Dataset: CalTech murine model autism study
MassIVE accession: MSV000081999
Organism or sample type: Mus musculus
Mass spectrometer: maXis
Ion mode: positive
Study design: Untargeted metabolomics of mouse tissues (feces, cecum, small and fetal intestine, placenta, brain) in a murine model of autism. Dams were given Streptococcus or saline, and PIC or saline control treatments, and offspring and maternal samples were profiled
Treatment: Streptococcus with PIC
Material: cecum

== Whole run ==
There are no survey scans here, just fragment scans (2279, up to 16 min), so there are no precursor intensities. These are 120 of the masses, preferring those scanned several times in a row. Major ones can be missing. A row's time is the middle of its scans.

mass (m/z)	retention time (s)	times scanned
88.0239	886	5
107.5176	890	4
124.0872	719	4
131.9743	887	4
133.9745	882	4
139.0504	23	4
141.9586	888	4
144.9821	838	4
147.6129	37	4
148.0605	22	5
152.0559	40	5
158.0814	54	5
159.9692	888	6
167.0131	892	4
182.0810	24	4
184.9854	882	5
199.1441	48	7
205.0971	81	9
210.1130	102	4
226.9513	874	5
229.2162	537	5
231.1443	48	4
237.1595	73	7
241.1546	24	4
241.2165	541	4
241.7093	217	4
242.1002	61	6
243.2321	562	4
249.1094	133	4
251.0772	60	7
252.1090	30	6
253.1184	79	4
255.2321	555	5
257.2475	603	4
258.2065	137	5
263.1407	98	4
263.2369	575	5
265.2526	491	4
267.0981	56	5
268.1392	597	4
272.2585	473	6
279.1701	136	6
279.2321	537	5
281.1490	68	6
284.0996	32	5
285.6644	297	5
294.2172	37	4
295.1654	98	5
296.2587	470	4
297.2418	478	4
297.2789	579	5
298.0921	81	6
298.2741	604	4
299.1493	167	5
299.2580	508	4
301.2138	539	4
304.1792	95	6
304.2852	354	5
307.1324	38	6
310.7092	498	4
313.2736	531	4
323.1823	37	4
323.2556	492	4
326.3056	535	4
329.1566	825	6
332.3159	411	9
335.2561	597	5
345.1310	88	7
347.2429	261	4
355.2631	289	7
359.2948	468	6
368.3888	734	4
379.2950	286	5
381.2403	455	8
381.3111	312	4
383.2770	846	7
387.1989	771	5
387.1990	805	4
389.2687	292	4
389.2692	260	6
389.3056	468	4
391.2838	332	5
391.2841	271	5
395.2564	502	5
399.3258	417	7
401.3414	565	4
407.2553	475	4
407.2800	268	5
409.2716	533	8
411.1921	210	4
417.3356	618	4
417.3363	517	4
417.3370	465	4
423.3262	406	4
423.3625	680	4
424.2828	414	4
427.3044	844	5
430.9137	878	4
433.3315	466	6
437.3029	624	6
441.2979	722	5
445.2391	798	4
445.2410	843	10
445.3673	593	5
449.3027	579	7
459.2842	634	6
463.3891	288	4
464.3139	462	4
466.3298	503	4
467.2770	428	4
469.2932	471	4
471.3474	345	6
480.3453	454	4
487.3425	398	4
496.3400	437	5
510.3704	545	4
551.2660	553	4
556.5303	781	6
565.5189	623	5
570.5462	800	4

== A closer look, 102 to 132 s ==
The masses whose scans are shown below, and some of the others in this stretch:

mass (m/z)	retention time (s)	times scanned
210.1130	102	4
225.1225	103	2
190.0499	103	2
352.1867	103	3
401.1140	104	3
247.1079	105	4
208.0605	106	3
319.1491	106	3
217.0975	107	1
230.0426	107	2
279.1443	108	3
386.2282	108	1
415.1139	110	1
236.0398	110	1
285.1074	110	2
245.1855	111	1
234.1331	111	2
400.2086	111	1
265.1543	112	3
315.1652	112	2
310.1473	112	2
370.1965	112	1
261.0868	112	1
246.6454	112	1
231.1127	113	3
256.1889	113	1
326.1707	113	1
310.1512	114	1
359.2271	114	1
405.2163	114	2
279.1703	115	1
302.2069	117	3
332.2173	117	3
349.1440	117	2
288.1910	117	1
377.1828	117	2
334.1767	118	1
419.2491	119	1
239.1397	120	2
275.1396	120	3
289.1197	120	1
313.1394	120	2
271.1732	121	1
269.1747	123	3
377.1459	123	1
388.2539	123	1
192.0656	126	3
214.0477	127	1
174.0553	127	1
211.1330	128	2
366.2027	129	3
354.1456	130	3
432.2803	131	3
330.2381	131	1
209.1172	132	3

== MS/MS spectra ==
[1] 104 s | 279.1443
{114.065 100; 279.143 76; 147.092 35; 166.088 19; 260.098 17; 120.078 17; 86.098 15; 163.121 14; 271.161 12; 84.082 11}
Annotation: Tentative composition C13H19N4O3+. This scan alone may not settle the call.
Peak formulas, by exact mass:
114.065: C4H8N3O+
147.092: C9H11N2+
279.143: precursor

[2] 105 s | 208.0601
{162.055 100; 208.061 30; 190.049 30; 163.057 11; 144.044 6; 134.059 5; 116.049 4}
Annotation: Likely formula C10H9NO4 ([M+H]+, ion C10H10NO4+).
Peak formulas, by exact mass:
134.059: C8H8NO+
144.044: C9H6NO+
162.055: C9H8NO2+
190.049: C10H8NO3+
208.061: precursor
Candidates for C10H9NO4 [M+H]+, with the chance of each:
2-(6-hydroxy-2-oxo-1,3-dihydroindol-3-yl)acetic acid, O=C(O)CC1C(=O)Nc2cc(O)ccc21: 0.08
2-(7-hydroxy-2-oxo-1,3-dihydroindol-3-yl)acetic acid, O=C(O)CC1C(=O)Nc2c(O)cccc21: 0.07
2-(5-hydroxy-2-oxo-1,3-dihydroindol-3-yl)acetic acid, O=C(O)CC1C(=O)Nc2ccc(O)cc21 (in silico): 0.05
not listed: 0.80

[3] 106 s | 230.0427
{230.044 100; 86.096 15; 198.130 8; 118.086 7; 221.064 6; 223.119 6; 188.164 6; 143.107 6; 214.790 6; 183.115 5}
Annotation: Comes out with scan 2, and the two masses fit one molecule, C10H9NO4, as [M+H]+ there and [M+Na]+ here. So this ion is probably C10H9NNaO4+.

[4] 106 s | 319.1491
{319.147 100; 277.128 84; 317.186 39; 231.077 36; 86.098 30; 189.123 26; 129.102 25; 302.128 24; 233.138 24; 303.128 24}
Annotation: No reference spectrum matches. No confident formula.

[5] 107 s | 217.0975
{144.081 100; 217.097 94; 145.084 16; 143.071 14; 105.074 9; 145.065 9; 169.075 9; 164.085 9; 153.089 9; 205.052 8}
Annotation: Likely formula C12H12N2O2 ([M+H]+, ion C12H13N2O2+).
Peak formulas, by exact mass:
144.081: C10H10N+
145.065: C10H9O+
169.075: C11H9N2+
217.097: precursor

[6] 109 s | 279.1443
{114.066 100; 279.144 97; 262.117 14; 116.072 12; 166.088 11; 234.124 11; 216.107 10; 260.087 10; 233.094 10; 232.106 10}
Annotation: Tentative composition C13H19N4O3+. This scan alone may not settle the call.
Peak formulas, by exact mass:
114.066: C4H8N3O+
233.094: C12H13N2O3+
234.124: C12H16N3O2+
262.117: C13H16N3O3+
279.144: precursor

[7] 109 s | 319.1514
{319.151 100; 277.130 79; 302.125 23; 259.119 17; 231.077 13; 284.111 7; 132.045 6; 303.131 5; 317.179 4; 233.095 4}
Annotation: Tentative composition C14H19N6O3+.
Peak formulas, by exact mass:
132.045: C8H6NO+
231.077: C12H11N2O3+
259.119: C13H15N4O2+
277.130: C13H17N4O3+
302.125: C14H16N5O3+
319.151: precursor

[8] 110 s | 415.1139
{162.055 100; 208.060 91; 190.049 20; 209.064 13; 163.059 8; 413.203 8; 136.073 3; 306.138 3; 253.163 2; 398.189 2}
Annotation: Comes out with scan 2, and the two masses fit one molecule, C10H9NO4, as [M+H]+ there and [2M+H]+ here. The ion is then C20H19N2O8+.
Peak formulas, by exact mass:
162.055: C9H8NO2+
190.049: C10H8NO3+
208.060: C10H10NO4+

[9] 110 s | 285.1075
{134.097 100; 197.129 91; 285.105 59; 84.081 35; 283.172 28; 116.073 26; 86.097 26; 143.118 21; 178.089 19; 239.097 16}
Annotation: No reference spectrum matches. Candidate ion formulas, none certain: C12H17N2O6+ 0.19. By mass alone: 134.097 C9H12N+, 86.097 C5H12N+, 84.081 C5H10N+.

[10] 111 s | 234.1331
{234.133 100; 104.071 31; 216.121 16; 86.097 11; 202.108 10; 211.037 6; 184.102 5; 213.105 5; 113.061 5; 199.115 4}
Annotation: Likely formula C10H19NO5 ([M+H]+, ion C10H20NO5+).

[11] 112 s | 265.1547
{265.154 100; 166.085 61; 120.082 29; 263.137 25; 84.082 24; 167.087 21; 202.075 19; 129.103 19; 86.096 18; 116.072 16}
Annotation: Tentative composition C14H21N2O3+.

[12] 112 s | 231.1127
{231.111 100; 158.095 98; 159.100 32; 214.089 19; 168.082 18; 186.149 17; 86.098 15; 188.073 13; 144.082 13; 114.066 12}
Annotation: The ion is C13H15N2O2+.

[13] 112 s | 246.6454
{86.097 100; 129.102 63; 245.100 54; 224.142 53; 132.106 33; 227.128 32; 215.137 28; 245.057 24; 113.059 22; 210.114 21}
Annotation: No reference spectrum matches. No confident formula.

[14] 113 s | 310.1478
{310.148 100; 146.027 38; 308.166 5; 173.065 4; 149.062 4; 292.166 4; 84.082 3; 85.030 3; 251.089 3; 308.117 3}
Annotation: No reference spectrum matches. Candidate ion formulas, none certain: C16H24NO3S+ 0.13. By mass alone: 85.030 C4H5O2+, 84.082 C5H10N+.

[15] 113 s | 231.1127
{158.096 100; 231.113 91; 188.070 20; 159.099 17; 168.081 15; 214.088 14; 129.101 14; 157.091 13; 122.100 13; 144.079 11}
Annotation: Likely formula C13H14N2O2 ([M+H]+, ion C13H15N2O2+).
Peak formulas, by exact mass:
158.096: C11H12N+
168.081: C12H10N+
188.070: C11H10NO2+
231.113: precursor
Candidates for C13H14N2O2 [M+H]+, with the chance of each:
Tetrahydroharman-3-carboxylic acid, CC1NC(C(=O)O)Cc2c1[nH]c1ccccc21: 0.41
not listed: 0.59

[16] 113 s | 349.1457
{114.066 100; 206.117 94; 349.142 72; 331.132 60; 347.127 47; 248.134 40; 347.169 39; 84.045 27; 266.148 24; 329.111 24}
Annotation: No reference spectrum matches. No confident formula. By mass alone: 84.045 C4H6NO+.

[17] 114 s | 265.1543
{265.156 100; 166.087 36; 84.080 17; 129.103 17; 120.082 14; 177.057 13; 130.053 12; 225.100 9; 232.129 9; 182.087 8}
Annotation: Likely formula C14H20N2O3 ([M+H]+, ion C14H21N2O3+).

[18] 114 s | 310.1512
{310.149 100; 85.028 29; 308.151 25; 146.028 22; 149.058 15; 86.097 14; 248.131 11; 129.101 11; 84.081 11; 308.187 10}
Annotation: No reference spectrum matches. No confident formula. By mass alone: 86.097 C5H12N+, 85.028 C4H5O2+, 84.081 C5H10N+.

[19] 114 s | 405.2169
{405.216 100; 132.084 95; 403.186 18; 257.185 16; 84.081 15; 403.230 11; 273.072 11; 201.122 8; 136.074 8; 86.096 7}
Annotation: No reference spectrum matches. No confident formula. By mass alone: 86.096 C5H12N+, 84.081 C5H10N+.

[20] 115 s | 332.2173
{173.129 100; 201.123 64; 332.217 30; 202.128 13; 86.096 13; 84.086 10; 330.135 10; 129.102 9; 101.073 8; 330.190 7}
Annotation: Likely formula C15H29N3O5 ([M+H]+, ion C15H30N3O5+).
Peak formulas, by exact mass:
86.096: C5H12N+
129.102: C6H13N2O+
173.129: C8H17N2O2+
201.123: C9H17N2O3+
332.217: precursor
Candidates for C15H29N3O5 [M+H]+, with the chance of each:
Thr-Val-Leu, CC(C)CC(NC(=O)C(NC(=O)C(N)C(C)O)C(C)C)C(=O)O: 0.14
Ser-Leu-Leu, CC(C)CC(NC(=O)C(CC(C)C)NC(=O)C(N)CO)C(=O)O: 0.11
Ser-Ile-Ile, CCC(C)C(NC(=O)C(NC(=O)C(N)CO)C(C)CC)C(=O)O: 0.11
Ser-Ile-Leu, CCC(C)C(NC(=O)C(N)CO)C(=O)NC(CC(C)C)C(=O)O: 0.08
Ser-Leu-Ile, CCC(C)C(NC(=O)C(CC(C)C)NC(=O)C(N)CO)C(=O)O: 0.06
not listed: 0.50

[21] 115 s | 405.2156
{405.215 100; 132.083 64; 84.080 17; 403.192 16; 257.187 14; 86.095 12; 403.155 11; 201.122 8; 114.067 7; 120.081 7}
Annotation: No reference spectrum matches. Candidate ion formulas, none certain: C17H33N4O5S+ 0.16. By mass alone: 120.081 C8H10N+, 86.095 C5H12N+, 84.080 C5H10N+.

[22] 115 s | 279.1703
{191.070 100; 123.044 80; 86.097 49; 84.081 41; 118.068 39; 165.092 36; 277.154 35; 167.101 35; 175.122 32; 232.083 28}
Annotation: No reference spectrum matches. Candidate ion formulas, none certain: C15H23N2O3+ 0.35. By mass alone: 86.097 C5H12N+, 84.081 C5H10N+.

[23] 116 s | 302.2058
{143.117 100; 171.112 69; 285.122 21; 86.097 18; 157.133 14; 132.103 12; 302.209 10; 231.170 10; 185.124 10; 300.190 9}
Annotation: Likely formula C14H27N3O4 ([M+H]+, ion C14H28N3O4+).
Peak formulas, by exact mass:
86.097: C5H12N+
132.103: C6H14NO2+
143.117: C7H15N2O+
157.133: C8H17N2O+
171.112: C8H15N2O2+
231.170: C11H23N2O3+
302.209: precursor

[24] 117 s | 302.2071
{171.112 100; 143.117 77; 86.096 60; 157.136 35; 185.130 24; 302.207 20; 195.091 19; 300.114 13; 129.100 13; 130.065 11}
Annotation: Likely formula C14H27N3O4 ([M+H]+, ion C14H28N3O4+). Likely class: Carboxylic acids and derivatives.
Peak formulas, by exact mass:
86.096: C5H12N+
130.065: C9H8N+
171.112: C8H15N2O2+
185.130: C9H17N2O2+
302.207: precursor
Candidates for C14H27N3O4 [M+H]+, with the chance of each:
Gly-Leu-Ile, CCC(C)C(NC(=O)C(CC(C)C)NC(=O)CN)C(=O)O: 0.14
Gly-Ile-Leu, CCC(C)C(NC(=O)CN)C(=O)NC(CC(C)C)C(=O)O: 0.10
Gly-Ile-Ile, CCC(C)C(NC(=O)C(NC(=O)CN)C(C)CC)C(=O)O: 0.10
Ala-Val-Ile, CCC(C)C(NC(=O)C(NC(=O)C(C)N)C(C)C)C(=O)O: 0.04
Gly-Leu-Leu, CC(C)CC(NC(=O)C(CC(C)C)NC(=O)CN)C(=O)O: 0.04
not listed: 0.58

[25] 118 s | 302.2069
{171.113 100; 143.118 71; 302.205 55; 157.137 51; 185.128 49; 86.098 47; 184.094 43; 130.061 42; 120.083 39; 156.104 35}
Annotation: The ion is C14H28N3O4+. This scan alone may not settle the call.

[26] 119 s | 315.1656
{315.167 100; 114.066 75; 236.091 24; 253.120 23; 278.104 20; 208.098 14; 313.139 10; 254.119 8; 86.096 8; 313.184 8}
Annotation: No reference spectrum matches. No confident formula. By mass alone: 86.096 C5H12N+.

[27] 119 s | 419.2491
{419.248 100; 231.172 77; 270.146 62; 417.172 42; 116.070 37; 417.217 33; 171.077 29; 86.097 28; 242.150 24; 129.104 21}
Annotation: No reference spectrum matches. No confident formula. By mass alone: 116.070 C5H10NO2+, 86.097 C5H12N+.

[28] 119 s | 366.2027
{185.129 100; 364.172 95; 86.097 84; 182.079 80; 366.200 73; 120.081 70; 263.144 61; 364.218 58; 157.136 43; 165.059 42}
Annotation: Tentative composition C18H28N3O5+.

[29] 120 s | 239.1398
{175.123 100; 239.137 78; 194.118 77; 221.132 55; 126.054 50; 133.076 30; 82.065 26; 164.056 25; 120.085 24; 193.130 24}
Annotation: Likely formula C12H18N2O3 ([M+H]+, ion C12H19N2O3+).

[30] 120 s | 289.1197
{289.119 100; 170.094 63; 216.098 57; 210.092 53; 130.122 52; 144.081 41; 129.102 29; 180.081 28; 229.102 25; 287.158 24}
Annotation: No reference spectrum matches. No confident formula. By mass alone: 144.081 C10H10N+.

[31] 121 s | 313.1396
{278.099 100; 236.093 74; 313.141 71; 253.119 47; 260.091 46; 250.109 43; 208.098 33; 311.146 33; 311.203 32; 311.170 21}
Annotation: Tentative composition C14H21N2O6+. This scan alone may not settle the call.
Peak formulas, by exact mass:
208.098: C11H14NO3+
236.093: C12H14NO4+
250.109: C13H16NO4+
253.119: C12H17N2O4+
260.091: C14H14NO4+
313.141: precursor

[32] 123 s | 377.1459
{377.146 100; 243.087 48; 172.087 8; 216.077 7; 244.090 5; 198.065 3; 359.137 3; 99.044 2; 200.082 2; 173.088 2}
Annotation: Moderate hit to Riboflavin, Cc1cc2nc3c(O)nc(=O)nc-3n(CC(O)C(O)C(O)CO)c2cc1C; C17H20N4O6 as [M+H]+. The formula is firmer than the structure. Compound class: Pteridines and derivatives.
Peak formulas, by exact mass:
99.044: C5H7O2+
172.087: C10H10N3+
198.065: C11H8N3O+
200.082: C11H10N3O+
359.137: C17H19N4O5+
377.146: precursor

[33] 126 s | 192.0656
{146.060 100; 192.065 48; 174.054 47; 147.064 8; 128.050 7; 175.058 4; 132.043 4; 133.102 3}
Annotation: Likely (2-oxo-2,3-dihydro-1H-indol-3-yl)acetic acid, O=C(O)CC1C(O)=Nc2ccccc21 (C10H9NO3, [M+H]+). Likely class: Indoles and derivatives.
Peak formulas, by exact mass:
128.050: C9H6N+
146.060: C9H8NO+
174.054: C10H8NO2+
192.065: precursor
Candidates for C10H9NO3 [M+H]+, with the chance of each:
(2-oxo-2,3-dihydro-1H-indol-3-yl)acetic acid, O=C(O)CC1C(O)=Nc2ccccc21: 0.78
4-hydroxy-1,2-dihydroquinoline-2-carboxylic acid, O=C(O)C1C=C(O)c2ccccc2N1: 0.03
not listed: 0.19

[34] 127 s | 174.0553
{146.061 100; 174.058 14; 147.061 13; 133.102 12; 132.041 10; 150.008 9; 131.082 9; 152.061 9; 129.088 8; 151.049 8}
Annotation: Elutes with scan 33, and together they fit one molecule, C10H9NO3, as [M+H]+ there and [M+H-H2O]+ here. So this ion is probably C10H8NO2+.
Peak formulas, by exact mass:
146.061: C9H8NO+
Candidates for C10H9NO3 [M+H-H2O]+, with the chance of each:
(2-oxo-2,3-dihydro-1H-indol-3-yl)acetic acid, O=C(O)CC1C(O)=Nc2ccccc21: 0.14
not listed: 0.86

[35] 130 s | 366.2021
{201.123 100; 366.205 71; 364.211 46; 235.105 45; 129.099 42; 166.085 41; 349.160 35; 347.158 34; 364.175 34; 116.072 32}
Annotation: Tentative composition C18H28N3O5+. This scan alone may not settle the call.

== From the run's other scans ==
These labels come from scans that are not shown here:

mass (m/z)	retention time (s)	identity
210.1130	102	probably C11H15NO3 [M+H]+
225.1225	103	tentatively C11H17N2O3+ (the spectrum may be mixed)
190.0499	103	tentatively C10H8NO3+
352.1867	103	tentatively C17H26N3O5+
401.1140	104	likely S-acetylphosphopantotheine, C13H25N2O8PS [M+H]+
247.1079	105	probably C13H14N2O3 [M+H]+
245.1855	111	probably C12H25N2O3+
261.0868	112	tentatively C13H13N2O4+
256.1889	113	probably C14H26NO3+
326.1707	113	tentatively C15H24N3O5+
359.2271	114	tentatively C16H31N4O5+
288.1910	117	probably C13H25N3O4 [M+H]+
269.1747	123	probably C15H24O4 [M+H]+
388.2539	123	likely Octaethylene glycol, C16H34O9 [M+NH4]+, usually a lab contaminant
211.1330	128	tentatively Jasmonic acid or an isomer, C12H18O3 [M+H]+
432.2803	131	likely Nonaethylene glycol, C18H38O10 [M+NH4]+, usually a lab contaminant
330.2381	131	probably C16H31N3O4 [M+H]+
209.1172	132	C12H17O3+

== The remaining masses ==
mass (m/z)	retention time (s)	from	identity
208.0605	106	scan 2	probably C10H9NO4 [M+H]+
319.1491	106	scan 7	tentatively C14H19N6O3+
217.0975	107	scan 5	probably C12H12N2O2 [M+H]+
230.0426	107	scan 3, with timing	probably [M+Na]+ of the molecule that gives 208.0605 (C10H9NO4)
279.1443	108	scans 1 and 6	tentatively C13H19N4O3+
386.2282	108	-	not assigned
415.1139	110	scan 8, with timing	probably [2M+H]+ of the molecule that gives 208.0605 (C10H9NO4)
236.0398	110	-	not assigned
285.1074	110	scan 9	not assigned
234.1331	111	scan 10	probably C10H19NO5 [M+H]+
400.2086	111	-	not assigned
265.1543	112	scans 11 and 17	probably C14H20N2O3 [M+H]+
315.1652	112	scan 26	not assigned
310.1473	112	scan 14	not assigned
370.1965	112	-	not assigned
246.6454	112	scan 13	not assigned
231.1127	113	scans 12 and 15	probably C13H14N2O2 [M+H]+
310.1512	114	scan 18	not assigned
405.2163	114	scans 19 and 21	not assigned
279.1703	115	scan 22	not assigned
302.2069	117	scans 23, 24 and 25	probably C14H27N3O4 [M+H]+
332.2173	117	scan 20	probably C15H29N3O5 [M+H]+
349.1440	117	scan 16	not assigned
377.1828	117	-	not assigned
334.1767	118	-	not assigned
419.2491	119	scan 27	not assigned
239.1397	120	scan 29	probably C12H18N2O3 [M+H]+
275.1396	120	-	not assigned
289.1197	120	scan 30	not assigned
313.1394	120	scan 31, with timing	tentatively C14H21N2O6+, though it may just be [M+2Na-H]+ of the molecule that gives 269.1747 (C15H24O4)
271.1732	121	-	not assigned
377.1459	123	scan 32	tentatively Riboflavin or an isomer, C17H20N4O6 [M+H]+
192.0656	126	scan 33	likely (2-oxo-2,3-dihydro-1H-indol-3-yl)acetic acid, C10H9NO3 [M+H]+
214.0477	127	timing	probably [M+Na]+ of the molecule that gives 192.0656 (likely (2-oxo-2,3-dihydro-1H-indol-3-yl)acetic acid)
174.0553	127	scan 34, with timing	probably [M+H-H2O]+ of the molecule that gives 192.0656 (likely (2-oxo-2,3-dihydro-1H-indol-3-yl)acetic acid)
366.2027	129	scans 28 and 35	tentatively C18H28N3O5+
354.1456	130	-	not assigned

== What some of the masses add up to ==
- At 106 s, 3 masses probably come from one molecule, C10H9NO4: 208.0605 [M+H]+, 230.0426 [M+Na]+ and 415.1139 [2M+H]+.
- At 126 s, 3 masses probably come from one molecule, likely (2-oxo-2,3-dihydro-1H-indol-3-yl)acetic acid (C10H9NO3): 192.0656 [M+H]+, 214.0477 [M+Na]+ and 174.0553 [M+H-H2O]+.